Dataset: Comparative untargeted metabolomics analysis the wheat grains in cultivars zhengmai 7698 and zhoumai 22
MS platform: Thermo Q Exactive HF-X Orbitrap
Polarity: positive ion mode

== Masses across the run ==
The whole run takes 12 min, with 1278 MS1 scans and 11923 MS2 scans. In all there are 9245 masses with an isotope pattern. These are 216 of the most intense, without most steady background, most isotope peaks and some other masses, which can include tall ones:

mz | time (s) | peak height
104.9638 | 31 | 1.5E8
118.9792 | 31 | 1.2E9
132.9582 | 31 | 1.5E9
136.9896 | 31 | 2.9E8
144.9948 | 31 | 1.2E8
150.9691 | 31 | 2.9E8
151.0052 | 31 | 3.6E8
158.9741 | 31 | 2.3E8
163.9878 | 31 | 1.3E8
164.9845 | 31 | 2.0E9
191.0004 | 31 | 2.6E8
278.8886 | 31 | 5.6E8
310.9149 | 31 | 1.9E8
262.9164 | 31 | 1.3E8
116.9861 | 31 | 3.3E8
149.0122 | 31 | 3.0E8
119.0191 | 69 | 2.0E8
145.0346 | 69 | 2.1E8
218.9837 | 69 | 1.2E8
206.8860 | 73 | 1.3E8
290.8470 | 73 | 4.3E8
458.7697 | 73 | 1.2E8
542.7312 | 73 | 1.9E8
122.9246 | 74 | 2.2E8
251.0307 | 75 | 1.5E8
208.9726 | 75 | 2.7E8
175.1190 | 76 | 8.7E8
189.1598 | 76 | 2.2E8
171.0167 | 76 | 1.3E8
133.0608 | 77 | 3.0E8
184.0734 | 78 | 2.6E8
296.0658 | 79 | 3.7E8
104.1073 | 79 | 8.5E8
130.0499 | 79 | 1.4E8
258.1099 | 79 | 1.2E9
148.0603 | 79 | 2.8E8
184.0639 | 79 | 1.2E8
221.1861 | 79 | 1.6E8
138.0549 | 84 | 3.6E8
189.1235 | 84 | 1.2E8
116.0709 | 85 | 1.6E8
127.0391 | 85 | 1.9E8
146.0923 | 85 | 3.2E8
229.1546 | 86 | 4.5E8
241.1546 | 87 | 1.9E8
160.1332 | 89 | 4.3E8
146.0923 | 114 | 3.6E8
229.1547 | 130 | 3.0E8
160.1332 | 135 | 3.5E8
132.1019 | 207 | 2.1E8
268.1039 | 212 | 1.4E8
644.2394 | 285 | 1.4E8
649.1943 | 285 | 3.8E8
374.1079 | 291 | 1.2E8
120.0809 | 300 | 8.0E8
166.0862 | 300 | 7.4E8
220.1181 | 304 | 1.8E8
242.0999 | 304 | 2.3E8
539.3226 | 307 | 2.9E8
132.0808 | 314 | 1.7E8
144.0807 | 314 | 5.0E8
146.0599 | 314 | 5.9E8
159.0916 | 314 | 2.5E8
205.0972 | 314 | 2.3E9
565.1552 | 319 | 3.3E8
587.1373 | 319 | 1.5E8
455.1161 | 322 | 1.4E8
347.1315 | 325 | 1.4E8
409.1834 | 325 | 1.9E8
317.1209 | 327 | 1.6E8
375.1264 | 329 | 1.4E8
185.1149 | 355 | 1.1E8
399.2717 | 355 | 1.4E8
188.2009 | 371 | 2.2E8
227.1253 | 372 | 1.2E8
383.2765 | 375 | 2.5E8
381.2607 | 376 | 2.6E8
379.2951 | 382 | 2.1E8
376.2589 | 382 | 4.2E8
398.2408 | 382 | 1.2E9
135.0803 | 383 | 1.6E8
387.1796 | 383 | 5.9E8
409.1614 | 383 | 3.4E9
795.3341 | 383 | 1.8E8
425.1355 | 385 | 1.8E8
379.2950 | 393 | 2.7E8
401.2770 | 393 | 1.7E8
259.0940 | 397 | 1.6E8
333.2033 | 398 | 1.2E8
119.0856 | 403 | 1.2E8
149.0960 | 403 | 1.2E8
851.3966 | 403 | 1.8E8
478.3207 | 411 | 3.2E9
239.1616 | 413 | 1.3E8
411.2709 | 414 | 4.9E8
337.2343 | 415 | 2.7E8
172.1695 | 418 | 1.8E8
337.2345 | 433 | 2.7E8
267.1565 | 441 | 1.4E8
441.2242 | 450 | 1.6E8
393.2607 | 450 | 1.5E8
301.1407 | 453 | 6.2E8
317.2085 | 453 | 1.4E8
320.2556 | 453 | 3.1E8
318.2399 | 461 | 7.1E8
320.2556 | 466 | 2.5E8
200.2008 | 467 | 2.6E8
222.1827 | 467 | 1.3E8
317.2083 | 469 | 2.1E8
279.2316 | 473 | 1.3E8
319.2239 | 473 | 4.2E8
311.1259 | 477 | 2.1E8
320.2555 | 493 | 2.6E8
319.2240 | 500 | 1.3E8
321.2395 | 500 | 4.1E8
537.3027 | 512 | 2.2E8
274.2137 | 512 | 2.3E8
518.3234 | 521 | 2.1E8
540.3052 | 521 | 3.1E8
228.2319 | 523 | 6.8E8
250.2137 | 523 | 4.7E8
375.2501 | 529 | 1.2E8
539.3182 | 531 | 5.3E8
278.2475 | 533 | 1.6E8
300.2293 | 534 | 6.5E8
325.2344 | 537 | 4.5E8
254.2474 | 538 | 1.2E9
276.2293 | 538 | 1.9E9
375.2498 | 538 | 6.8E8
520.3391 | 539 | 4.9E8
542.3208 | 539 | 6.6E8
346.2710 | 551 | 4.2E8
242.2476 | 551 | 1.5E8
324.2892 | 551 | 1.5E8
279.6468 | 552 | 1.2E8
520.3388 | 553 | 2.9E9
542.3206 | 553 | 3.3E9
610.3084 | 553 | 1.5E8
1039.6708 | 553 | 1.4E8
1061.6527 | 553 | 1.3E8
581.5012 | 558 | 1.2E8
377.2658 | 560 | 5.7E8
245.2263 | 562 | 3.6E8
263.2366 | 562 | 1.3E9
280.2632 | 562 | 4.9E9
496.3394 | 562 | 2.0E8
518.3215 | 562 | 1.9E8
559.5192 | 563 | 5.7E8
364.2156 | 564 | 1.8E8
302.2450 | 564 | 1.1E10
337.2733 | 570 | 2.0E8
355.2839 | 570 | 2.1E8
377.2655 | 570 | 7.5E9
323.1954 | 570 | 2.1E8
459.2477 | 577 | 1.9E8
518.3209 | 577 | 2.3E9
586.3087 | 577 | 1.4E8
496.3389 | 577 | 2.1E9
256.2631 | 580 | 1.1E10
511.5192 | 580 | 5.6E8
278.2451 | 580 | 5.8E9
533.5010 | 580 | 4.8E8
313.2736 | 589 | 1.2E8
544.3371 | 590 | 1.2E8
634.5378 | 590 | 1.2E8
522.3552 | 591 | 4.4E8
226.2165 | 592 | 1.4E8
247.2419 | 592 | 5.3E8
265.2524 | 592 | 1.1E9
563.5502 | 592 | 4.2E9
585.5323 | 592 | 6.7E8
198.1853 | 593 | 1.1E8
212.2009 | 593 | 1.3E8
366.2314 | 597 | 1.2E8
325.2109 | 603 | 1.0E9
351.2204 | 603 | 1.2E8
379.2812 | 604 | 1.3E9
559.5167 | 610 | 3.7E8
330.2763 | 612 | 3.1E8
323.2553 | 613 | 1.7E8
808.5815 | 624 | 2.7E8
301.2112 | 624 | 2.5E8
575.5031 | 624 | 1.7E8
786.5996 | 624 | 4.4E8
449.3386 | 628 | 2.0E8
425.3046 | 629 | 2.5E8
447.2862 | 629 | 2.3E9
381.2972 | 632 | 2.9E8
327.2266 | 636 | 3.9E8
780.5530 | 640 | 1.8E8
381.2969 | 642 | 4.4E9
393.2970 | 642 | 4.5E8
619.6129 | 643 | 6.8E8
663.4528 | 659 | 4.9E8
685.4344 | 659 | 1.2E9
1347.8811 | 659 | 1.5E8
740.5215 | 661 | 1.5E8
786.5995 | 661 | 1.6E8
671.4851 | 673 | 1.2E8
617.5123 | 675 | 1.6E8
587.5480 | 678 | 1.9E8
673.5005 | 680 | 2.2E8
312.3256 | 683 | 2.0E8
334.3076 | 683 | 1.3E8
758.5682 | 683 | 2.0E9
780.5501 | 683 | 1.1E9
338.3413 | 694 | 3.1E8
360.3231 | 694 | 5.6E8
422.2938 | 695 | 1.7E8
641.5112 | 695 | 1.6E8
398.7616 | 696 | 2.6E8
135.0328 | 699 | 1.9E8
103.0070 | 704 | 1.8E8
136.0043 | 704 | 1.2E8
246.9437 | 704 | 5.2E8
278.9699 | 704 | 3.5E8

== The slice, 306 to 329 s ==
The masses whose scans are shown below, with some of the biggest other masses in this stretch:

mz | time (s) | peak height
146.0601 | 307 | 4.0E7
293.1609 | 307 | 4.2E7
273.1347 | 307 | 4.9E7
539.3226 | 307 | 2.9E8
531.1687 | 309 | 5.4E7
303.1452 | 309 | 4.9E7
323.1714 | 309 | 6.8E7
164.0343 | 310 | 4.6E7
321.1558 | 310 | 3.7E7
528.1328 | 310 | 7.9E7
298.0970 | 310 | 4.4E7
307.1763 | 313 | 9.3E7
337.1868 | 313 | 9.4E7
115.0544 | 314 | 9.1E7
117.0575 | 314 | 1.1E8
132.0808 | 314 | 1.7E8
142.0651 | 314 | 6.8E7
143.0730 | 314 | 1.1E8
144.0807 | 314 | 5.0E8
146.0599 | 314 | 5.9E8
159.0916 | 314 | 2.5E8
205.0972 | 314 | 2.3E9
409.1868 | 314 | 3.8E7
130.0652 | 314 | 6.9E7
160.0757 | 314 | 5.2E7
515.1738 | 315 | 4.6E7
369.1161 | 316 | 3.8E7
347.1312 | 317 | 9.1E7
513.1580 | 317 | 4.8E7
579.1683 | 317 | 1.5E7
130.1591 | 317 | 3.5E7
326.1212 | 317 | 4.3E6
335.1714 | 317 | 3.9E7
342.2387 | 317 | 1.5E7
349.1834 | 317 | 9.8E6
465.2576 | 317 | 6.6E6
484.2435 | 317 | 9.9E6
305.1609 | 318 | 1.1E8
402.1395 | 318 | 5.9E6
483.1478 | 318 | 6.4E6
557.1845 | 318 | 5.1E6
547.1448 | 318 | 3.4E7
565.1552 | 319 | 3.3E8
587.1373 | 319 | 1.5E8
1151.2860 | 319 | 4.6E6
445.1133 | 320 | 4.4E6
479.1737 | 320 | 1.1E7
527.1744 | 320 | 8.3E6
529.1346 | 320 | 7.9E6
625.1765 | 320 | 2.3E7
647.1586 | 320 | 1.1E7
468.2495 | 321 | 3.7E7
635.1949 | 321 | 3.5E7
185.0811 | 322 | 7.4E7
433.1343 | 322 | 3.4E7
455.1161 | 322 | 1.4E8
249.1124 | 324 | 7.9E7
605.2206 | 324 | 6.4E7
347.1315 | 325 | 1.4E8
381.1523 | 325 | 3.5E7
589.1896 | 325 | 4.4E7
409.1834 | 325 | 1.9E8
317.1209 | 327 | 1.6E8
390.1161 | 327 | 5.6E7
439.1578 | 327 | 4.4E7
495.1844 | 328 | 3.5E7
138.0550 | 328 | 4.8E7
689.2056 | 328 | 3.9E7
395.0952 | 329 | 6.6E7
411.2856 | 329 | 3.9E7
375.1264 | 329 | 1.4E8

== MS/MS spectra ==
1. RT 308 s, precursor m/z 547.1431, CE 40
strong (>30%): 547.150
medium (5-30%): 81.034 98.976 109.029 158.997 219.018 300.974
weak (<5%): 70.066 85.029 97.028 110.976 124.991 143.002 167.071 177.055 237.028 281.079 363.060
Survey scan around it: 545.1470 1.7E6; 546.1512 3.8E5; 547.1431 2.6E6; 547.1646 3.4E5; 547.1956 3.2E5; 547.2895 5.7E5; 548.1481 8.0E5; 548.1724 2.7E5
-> Fragments with one fitting formula: 167.071 C9H11O3+, 109.029 C6H5O2+, 85.029 C4H5O2+, 81.034 C5H5O+, 70.066 C4H8N+. No confident formula. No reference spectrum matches.

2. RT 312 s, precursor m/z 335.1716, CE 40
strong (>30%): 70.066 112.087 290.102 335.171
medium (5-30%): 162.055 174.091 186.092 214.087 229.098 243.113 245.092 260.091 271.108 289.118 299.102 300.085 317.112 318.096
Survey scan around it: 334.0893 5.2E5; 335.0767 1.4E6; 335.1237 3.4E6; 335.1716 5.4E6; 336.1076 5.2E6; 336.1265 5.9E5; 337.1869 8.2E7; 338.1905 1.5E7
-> Fragments with one fitting formula: 112.087 C5H10N3+, 70.066 C4H8N+. Formula candidates: C16H23N4O4+, score 0.45. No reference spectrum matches.

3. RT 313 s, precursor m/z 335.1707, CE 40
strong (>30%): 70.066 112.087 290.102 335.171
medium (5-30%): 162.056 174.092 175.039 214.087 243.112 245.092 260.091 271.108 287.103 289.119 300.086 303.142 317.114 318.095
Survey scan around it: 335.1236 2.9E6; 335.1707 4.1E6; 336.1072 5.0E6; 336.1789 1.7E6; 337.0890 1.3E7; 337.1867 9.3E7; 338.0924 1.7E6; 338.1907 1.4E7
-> Fragments with one fitting formula: 112.087 C5H10N3+, 70.066 C4H8N+. Formula candidates: C16H23N4O4+, score 0.11. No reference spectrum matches.

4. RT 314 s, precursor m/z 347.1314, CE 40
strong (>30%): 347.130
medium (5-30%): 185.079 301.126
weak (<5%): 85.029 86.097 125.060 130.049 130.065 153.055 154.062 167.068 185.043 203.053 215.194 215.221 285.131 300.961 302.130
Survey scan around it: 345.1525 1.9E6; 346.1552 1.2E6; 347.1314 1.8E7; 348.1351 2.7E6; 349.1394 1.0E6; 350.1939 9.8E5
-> Likely formula C13H24O9 ([M+Na]+, ion C13H24NaO9+).
Peaks:
85.029: C4H5O2+
125.060: C7H9O2+
153.055: C8H9O3+
167.068: C7H12NaO3+
185.043: C6H10NaO5+
185.079: C7H14NaO4+
203.053: C6H12NaO6+
285.131: C12H22NaO6+
301.126: C12H22NaO7+
347.130: precursor

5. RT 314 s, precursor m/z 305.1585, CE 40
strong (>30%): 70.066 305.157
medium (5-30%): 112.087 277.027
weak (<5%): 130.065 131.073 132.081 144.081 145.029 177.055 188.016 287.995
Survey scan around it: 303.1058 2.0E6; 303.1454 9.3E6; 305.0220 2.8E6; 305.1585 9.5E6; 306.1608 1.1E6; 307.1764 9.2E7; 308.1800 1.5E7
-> Fragments with one fitting formula: 132.081 C9H10N+, 112.087 C5H10N3+, 70.066 C4H8N+. No confident formula. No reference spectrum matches.

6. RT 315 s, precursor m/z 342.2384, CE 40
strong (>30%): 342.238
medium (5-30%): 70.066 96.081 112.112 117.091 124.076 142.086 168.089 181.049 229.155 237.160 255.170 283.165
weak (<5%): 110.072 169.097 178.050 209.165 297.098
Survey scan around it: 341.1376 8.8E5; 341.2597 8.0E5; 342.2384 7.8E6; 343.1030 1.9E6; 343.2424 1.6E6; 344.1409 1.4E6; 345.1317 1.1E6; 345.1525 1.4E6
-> Ion formula probably C17H32N3O4+.
Peaks:
70.066: C4H8N+
96.081: C6H10N+
110.072: C5H8N3+
112.112: C7H14N+
117.091: C6H13O2+
124.076: C7H10NO+
142.086: C7H12NO2+
169.097: C8H13N2O2+
178.050: C9H8NO3+
181.049: C9H9O4+
209.165: C12H21N2O+
229.155: C11H21N2O3+
237.160: C13H21N2O2+
255.170: C13H23N2O3+
283.165: C14H23N2O4+
342.238: precursor

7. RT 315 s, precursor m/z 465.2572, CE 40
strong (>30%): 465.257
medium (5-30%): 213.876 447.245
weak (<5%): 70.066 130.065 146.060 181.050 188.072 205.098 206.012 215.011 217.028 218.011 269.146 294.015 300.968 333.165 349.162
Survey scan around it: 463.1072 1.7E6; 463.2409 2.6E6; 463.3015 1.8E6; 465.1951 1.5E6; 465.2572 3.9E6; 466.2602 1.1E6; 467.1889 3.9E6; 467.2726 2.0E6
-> Fragments with one fitting formula: 130.065 C9H8N+, 70.066 C4H8N+. No confident formula. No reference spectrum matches.

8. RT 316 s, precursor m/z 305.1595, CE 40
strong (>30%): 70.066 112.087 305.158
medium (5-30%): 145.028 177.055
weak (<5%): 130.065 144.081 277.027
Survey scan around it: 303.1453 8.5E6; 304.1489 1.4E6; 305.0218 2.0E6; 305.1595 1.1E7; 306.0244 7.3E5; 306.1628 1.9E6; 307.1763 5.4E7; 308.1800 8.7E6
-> Fragments with one fitting formula: 112.087 C5H10N3+, 70.066 C4H8N+. Formula candidates: C15H21N4O3+, score 0.14. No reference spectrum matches.

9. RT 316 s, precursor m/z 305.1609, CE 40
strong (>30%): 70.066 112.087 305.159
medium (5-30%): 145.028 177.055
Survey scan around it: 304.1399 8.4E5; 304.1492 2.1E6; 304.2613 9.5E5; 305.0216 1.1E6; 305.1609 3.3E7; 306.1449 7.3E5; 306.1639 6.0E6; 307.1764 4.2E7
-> Ion formula probably C15H21N4O3+.
Peaks:
70.066: C4H8N+
112.087: C5H10N3+
145.028: C9H5O2+
177.055: C10H9O3+
305.159: precursor
Ranked candidates for C15H20N4O3 [M+H]+:
COc1cc(C=CC(=O)NC2CCCN2C(=N)N)ccc1O (in silico) (0.13)
not listed (0.87)

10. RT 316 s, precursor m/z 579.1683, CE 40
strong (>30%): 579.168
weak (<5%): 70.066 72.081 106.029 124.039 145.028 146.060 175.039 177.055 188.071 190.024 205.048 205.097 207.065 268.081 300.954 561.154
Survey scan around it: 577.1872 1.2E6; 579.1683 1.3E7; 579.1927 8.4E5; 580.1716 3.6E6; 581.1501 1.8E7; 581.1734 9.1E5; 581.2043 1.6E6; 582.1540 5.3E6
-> Fragments with one fitting formula: 72.081 C4H10N+, 70.066 C4H8N+. No confident formula. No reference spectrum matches.

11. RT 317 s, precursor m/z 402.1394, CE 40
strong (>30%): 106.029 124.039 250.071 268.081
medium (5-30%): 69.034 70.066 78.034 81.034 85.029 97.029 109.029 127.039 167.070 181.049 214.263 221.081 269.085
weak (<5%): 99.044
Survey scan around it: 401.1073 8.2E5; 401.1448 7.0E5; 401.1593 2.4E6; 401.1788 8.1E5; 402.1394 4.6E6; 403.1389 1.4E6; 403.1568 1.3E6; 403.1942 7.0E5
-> Ion formula probably C17H24NO10+.
Peaks:
69.034: C4H5O+
70.066: C4H8N+
78.034: C5H4N+
81.034: C5H5O+
85.029: C4H5O2+
97.029: C5H5O2+
99.044: C5H7O2+
106.029: C6H4NO+
109.029: C6H5O2+
124.039: C6H6NO2+
127.039: C6H7O3+
167.070: C9H11O3+
181.049: C9H9O4+
221.081: C12H13O4+
250.071: C12H12NO5+
268.081: C12H14NO6+

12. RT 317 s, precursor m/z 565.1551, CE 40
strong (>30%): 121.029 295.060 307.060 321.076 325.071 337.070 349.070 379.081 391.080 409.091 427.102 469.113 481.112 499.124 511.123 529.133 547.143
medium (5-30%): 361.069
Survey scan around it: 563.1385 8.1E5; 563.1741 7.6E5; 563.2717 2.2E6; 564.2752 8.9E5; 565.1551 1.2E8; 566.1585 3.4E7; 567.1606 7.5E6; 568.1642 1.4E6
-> C26H28O14, seen as [M+H]+. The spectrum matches Isoschaftoside, c1(=O)cc(-c2ccc(O)cc2)oc2c(C3OC(CO)C(O)C(O)C3O)c(O)c(C3OCC(O)C(O)C3O)c(O)c12 (MSI level 2). The spectrum does not separate it from Schaftoside (O=c1cc(-c2ccc(O)cc2)oc2c(C3OCC(O)C(O)C3O)c(O)c(C3OC(CO)C(O)C(O)C3O)c(O)c12). (Flavonoids).
Peaks:
121.029: C7H5O2+
295.060: C17H11O5+
307.060: C18H11O5+
321.076: C19H13O5+
325.071: C18H13O6+
337.070: C19H13O6+
427.102: C22H19O9+
469.113: C24H21O10+
481.112: C25H21O10+
499.124: C25H23O11+
511.123: C26H23O11+
529.133: C26H25O12+
547.143: C26H27O13+

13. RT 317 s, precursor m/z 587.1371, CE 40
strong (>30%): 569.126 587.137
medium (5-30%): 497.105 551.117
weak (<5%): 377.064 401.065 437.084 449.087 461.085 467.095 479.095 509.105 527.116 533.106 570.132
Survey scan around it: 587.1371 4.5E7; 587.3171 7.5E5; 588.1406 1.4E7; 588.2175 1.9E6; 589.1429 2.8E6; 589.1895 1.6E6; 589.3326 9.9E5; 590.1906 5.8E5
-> Appears at about the same time as scan 12, and the two masses fit one molecule, C26H28O14, as [M+H]+ there and [M+Na]+ here. So this ion is probably C26H28NaO14+.
Peaks:
377.064: C19H14NaO7+
401.065: C23H13O7+
437.084: C21H18NaO9+
467.095: C22H20NaO10+
479.095: C23H20NaO10+
497.105: C23H22NaO11+
509.105: C24H22NaO11+
527.116: C24H24NaO12+
569.126: C26H26NaO13+
587.137: precursor

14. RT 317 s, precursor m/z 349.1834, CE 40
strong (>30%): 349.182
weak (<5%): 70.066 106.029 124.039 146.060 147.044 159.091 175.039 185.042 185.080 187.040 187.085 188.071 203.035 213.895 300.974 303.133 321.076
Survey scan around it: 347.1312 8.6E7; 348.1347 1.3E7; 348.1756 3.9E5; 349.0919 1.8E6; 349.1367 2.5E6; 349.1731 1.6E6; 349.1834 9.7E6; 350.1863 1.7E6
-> Fragments with one fitting formula: 70.066 C4H8N+. No confident formula. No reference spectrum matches.

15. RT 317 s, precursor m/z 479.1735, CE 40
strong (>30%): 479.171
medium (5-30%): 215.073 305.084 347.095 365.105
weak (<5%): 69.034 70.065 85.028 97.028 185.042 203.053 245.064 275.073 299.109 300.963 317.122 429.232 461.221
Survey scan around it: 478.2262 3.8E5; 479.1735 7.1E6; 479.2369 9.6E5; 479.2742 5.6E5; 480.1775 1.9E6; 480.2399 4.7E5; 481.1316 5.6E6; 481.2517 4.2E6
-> Losses from the precursor: C6H10O5 to 317.122. Fragments with one fitting formula: 70.065 C4H8N+. No confident formula. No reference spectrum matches.

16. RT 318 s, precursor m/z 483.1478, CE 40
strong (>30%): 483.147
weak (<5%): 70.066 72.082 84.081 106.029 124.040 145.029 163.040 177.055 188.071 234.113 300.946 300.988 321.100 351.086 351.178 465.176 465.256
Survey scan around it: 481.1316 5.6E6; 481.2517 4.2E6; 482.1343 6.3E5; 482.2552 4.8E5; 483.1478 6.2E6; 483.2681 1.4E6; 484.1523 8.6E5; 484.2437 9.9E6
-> Fragments with one fitting formula: 124.040 C6H6NO2+, 84.081 C5H10N+, 72.082 C4H10N+, 70.066 C4H8N+. No confident formula. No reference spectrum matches.

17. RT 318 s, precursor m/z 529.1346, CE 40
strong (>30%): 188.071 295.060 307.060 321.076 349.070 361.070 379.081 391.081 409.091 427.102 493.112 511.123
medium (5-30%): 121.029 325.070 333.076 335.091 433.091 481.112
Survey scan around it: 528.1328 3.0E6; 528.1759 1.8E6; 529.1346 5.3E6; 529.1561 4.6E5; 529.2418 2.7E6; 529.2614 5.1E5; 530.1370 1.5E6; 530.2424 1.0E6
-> Appears at about the same time as scan 12, and together they fit one molecule, C26H28O14, as [M+H]+ there and [M+H-2H2O]+ here. From this scan alone: No confident formula. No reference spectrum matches.

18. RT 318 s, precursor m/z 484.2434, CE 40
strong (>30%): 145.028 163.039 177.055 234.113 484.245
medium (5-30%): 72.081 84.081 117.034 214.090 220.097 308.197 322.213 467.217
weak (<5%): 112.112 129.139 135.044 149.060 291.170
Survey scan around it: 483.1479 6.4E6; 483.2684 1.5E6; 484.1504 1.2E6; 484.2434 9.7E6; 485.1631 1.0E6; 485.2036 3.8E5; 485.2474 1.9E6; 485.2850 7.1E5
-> Composition C26H34N3O6+; not identified further.
Peaks:
72.081: C4H10N+
84.081: C5H10N+
112.112: C7H14N+
117.034: C8H5O+
135.044: C8H7O2+
145.028: C9H5O2+
149.060: C9H9O2+
163.039: C9H7O3+
177.055: C10H9O3+
220.097: C12H14NO3+
234.113: C13H16NO3+
308.197: C16H26N3O3+
322.213: C17H28N3O3+
467.217: C26H31N2O6+
484.245: precursor

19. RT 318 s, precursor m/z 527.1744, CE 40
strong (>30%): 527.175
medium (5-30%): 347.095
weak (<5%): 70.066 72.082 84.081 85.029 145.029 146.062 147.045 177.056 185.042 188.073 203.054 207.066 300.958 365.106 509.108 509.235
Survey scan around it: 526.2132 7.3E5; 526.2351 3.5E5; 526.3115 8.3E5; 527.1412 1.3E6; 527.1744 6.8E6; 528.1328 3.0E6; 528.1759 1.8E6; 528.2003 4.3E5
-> Fragments with one fitting formula: 85.029 C4H5O2+, 84.081 C5H10N+, 72.082 C4H10N+, 70.066 C4H8N+. No confident formula. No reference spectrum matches.

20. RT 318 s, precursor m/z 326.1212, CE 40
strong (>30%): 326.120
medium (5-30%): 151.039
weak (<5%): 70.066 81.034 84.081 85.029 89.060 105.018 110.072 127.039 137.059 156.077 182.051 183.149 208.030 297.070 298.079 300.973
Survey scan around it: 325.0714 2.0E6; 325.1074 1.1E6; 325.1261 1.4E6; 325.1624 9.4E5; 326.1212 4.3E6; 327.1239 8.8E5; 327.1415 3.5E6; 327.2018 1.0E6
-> Fragments with one fitting formula: 156.077 C6H10N3O2+, 110.072 C5H8N3+, 105.018 C3H5O4+, 89.060 C4H9O2+, 85.029 C4H5O2+, 84.081 C5H10N+, 81.034 C5H5O+, 70.066 C4H8N+. No confident formula. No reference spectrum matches.

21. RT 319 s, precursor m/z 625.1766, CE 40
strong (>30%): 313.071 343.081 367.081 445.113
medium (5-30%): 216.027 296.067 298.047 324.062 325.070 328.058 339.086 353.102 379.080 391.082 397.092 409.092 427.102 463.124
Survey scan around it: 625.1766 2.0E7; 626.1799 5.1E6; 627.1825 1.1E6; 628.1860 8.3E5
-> Composition C28H33O16+; not identified further. Likely class: Flavonoids.
Peaks:
216.027: C8H8O7+•
298.047: C16H10O6+•
313.071: C17H13O6+
324.062: C18H12O6+•
328.058: C17H12O7+•
339.086: C19H15O6+
343.081: C18H15O7+
353.102: C20H17O6+
367.081: C20H15O7+
397.092: C21H17O8+
427.102: C22H19O9+
445.113: C22H21O10+
463.124: C22H23O11+

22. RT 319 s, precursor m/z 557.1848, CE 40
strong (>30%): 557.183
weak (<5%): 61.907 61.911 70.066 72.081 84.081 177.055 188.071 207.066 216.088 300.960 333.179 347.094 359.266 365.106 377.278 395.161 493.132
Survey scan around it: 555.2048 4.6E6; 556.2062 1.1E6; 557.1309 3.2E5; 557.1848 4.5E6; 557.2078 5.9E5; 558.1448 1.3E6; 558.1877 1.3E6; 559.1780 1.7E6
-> Fragments with one fitting formula: 84.081 C5H10N+, 72.081 C4H10N+, 70.066 C4H8N+. No confident formula. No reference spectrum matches.

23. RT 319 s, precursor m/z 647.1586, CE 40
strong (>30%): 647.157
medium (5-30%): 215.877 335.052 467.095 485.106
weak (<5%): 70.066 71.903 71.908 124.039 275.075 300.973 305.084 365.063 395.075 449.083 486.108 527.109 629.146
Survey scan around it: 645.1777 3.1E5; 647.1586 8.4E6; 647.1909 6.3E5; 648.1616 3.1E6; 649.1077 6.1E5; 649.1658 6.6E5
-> [M+Na]+ of C28H32O16; a weak lead is COc1cc(-c2cc(=O)c3c(O)c(C4OC(CO)C(O)C(O)C4O)c(O)cc3o2)ccc1OC1OC(CO)C(O)C(O)C1O or something close to it. Likely class: Flavonoids.
Peaks:
275.075: C9H16NaO8+
305.084: C10H18NaO9+
335.052: C17H12NaO6+
365.063: C18H14NaO7+
395.075: C19H16NaO8+
449.083: C22H18NaO9+
467.095: C22H20NaO10+
485.106: C22H22NaO11+
647.157: precursor

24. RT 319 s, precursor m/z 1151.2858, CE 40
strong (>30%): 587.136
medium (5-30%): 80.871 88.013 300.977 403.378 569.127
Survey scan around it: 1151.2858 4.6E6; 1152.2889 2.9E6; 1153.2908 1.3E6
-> Comes out with scan 12, and the two masses fit one molecule, C26H28O14, as [M+H]+ there and [2M+Na]+ here. That would make the ion C52H56NaO28+.

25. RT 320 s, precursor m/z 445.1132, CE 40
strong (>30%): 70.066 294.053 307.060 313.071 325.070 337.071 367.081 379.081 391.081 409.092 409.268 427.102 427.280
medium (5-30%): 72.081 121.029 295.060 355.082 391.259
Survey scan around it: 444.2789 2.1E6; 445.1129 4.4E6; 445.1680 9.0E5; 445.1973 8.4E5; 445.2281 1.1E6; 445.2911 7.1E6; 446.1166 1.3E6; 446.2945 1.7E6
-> Elutes with scan 21, which has this ion among its fragments, so it may be a piece broken off in the ion source. Without that clue: Losses from the precursor: H2O to 427.102, C5H8O4 to 313.071. Fragments with one fitting formula: 72.081 C4H10N+, 70.066 C4H8N+. Formula candidates: C14H25N2O12S+, score 0.27. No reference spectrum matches. The spectrum may be mixed.

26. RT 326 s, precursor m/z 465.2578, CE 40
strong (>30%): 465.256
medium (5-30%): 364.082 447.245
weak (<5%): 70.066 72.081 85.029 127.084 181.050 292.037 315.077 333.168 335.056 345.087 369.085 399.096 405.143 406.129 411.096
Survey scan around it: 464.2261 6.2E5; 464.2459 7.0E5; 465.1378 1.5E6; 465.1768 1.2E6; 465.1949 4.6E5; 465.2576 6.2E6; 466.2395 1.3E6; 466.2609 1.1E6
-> Fragments with one fitting formula: 85.029 C4H5O2+, 72.081 C4H10N+, 70.066 C4H8N+. No confident formula. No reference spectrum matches.

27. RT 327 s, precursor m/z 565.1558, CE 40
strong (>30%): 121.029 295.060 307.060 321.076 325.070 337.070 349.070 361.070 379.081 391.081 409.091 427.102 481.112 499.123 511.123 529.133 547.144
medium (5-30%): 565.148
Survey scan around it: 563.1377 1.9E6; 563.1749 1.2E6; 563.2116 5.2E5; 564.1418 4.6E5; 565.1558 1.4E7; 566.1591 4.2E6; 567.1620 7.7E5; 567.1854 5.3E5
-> [M+H]+ of Isoschaftoside (C26H28O14); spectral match. c1cc(-c2cc(=O)c3c(O)c(C4OCC(O)C(O)C4O)c(O)c(C4OC(CO)C(O)C(O)C4O)c3o2)ccc1O Alternative with the same formula: Schaftoside (O=c1cc(-c2ccc(O)cc2)oc2c(C3OCC(O)C(O)C3O)c(O)c(C3OC(CO)C(O)C(O)C3O)c(O)c12). (Phenylpropanoids and polyketides > Flavonoids).
Peaks:
121.029: C7H5O2+
295.060: C17H11O5+
307.060: C18H11O5+
321.076: C19H13O5+
325.070: C18H13O6+
337.070: C19H13O6+
427.102: C22H19O9+
481.112: C25H21O10+
499.123: C25H23O11+
511.123: C26H23O11+
529.133: C26H25O12+
547.144: C26H27O13+

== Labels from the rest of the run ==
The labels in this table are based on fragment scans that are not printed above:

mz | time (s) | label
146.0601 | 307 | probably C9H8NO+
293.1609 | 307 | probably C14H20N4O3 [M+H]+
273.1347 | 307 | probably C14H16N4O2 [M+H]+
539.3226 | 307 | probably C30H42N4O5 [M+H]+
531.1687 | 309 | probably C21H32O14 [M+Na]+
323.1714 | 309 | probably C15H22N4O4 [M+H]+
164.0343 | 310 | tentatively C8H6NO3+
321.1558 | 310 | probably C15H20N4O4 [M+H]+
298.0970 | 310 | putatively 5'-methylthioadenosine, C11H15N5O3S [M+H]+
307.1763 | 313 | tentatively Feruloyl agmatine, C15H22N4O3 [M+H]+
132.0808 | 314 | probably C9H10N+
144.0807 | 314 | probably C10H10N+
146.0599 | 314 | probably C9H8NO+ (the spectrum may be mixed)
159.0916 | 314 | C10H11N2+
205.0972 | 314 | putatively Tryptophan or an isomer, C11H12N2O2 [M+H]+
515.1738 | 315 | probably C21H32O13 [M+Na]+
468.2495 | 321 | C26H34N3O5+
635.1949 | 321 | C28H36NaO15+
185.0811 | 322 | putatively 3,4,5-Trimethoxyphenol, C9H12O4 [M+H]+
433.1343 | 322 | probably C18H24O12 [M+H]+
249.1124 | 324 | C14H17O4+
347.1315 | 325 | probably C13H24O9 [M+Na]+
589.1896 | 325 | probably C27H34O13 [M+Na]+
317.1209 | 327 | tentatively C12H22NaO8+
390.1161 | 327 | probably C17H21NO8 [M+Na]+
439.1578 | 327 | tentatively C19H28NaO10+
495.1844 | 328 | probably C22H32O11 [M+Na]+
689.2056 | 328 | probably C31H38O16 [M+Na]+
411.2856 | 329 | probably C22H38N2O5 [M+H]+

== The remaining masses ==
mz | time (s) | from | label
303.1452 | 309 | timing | probably [M+H-H2O]+ of the molecule that gives 321.1558 (C15H20N4O4)
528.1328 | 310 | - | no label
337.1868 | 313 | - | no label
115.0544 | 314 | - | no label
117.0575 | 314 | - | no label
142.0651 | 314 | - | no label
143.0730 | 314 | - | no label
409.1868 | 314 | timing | probably [2M+H]+ of the molecule that gives 205.0972 (putatively Tryptophan or an isomer)
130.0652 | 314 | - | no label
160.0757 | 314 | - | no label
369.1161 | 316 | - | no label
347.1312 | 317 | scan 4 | probably C13H24O9 [M+Na]+
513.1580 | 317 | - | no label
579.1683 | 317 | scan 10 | no label
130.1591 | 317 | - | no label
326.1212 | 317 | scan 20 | no label
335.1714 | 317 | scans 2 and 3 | no label
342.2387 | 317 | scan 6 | tentatively C17H32N3O4+
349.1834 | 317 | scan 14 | no label
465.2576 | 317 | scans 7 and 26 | no label
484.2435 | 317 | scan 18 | C26H34N3O6+
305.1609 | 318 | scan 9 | tentatively C15H21N4O3+
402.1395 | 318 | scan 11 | tentatively C17H24NO10+
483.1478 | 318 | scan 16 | no label
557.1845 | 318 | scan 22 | no label
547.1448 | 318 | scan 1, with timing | probably an in-source fragment of the molecule that gives 565.1552 (putatively Isoschaftoside or an isomer)
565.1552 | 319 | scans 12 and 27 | putatively Isoschaftoside or an isomer, C26H28O14 [M+H]+
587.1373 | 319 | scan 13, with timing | probably [M+Na]+ of the molecule that gives 565.1552 (putatively Isoschaftoside or an isomer)
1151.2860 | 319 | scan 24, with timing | probably [2M+Na]+ of the molecule that gives 565.1552 (putatively Isoschaftoside or an isomer)
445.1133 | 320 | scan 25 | no label
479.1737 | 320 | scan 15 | no label
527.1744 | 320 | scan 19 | no label
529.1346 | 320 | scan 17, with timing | probably [M+H-2H2O]+ of the molecule that gives 565.1552 (putatively Isoschaftoside or an isomer)
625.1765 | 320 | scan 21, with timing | probably [M+H]+ of the molecule that gives 647.1586 (C28H32O16)
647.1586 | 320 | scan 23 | tentatively COc1cc(-c2cc(=O)c3c(O)c(C4OC(CO)C(O)C(O)C4O)c(O)cc3o2)ccc1OC1OC(CO)C(O)C(O)C1O or an isomer, C28H32O16 [M+Na]+
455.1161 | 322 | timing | probably [M+Na]+ of the molecule that gives 433.1343 (C18H24O12)
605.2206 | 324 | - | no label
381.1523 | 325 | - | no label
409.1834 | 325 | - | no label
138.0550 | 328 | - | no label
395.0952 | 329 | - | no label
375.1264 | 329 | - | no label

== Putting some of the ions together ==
- At 310 s, 2 masses probably come from one molecule, C15H20N4O4: 321.1558 [M+H]+ and 303.1452 [M+H-H2O]+.
- At 314 s, 2 masses probably come from one molecule, putatively Tryptophan or an isomer (C11H12N2O2): 205.0972 [M+H]+ and 409.1868 [2M+H]+.
- At 319 s, 5 masses probably come from one molecule, putatively Isoschaftoside or an isomer (C26H28O14): 565.1552 [M+H]+, 587.1373 [M+Na]+, 529.1346 [M+H-2H2O]+, 1151.2860 [2M+Na]+ and 547.1448 fragment.
- At 320 s, 2 masses probably come from one molecule, tentatively COc1cc(-c2cc(=O)c3c(O)c(C4OC(CO)C(O)C(O)C4O)c(O)cc3o2)ccc1OC1OC(CO)C(O)C(O)C1O or an isomer (C28H32O16): 647.1586 [M+Na]+ and 625.1765 [M+H]+.
- At 322 s, 2 masses probably come from one molecule, C18H24O12: 433.1343 [M+H]+ and 455.1161 [M+Na]+.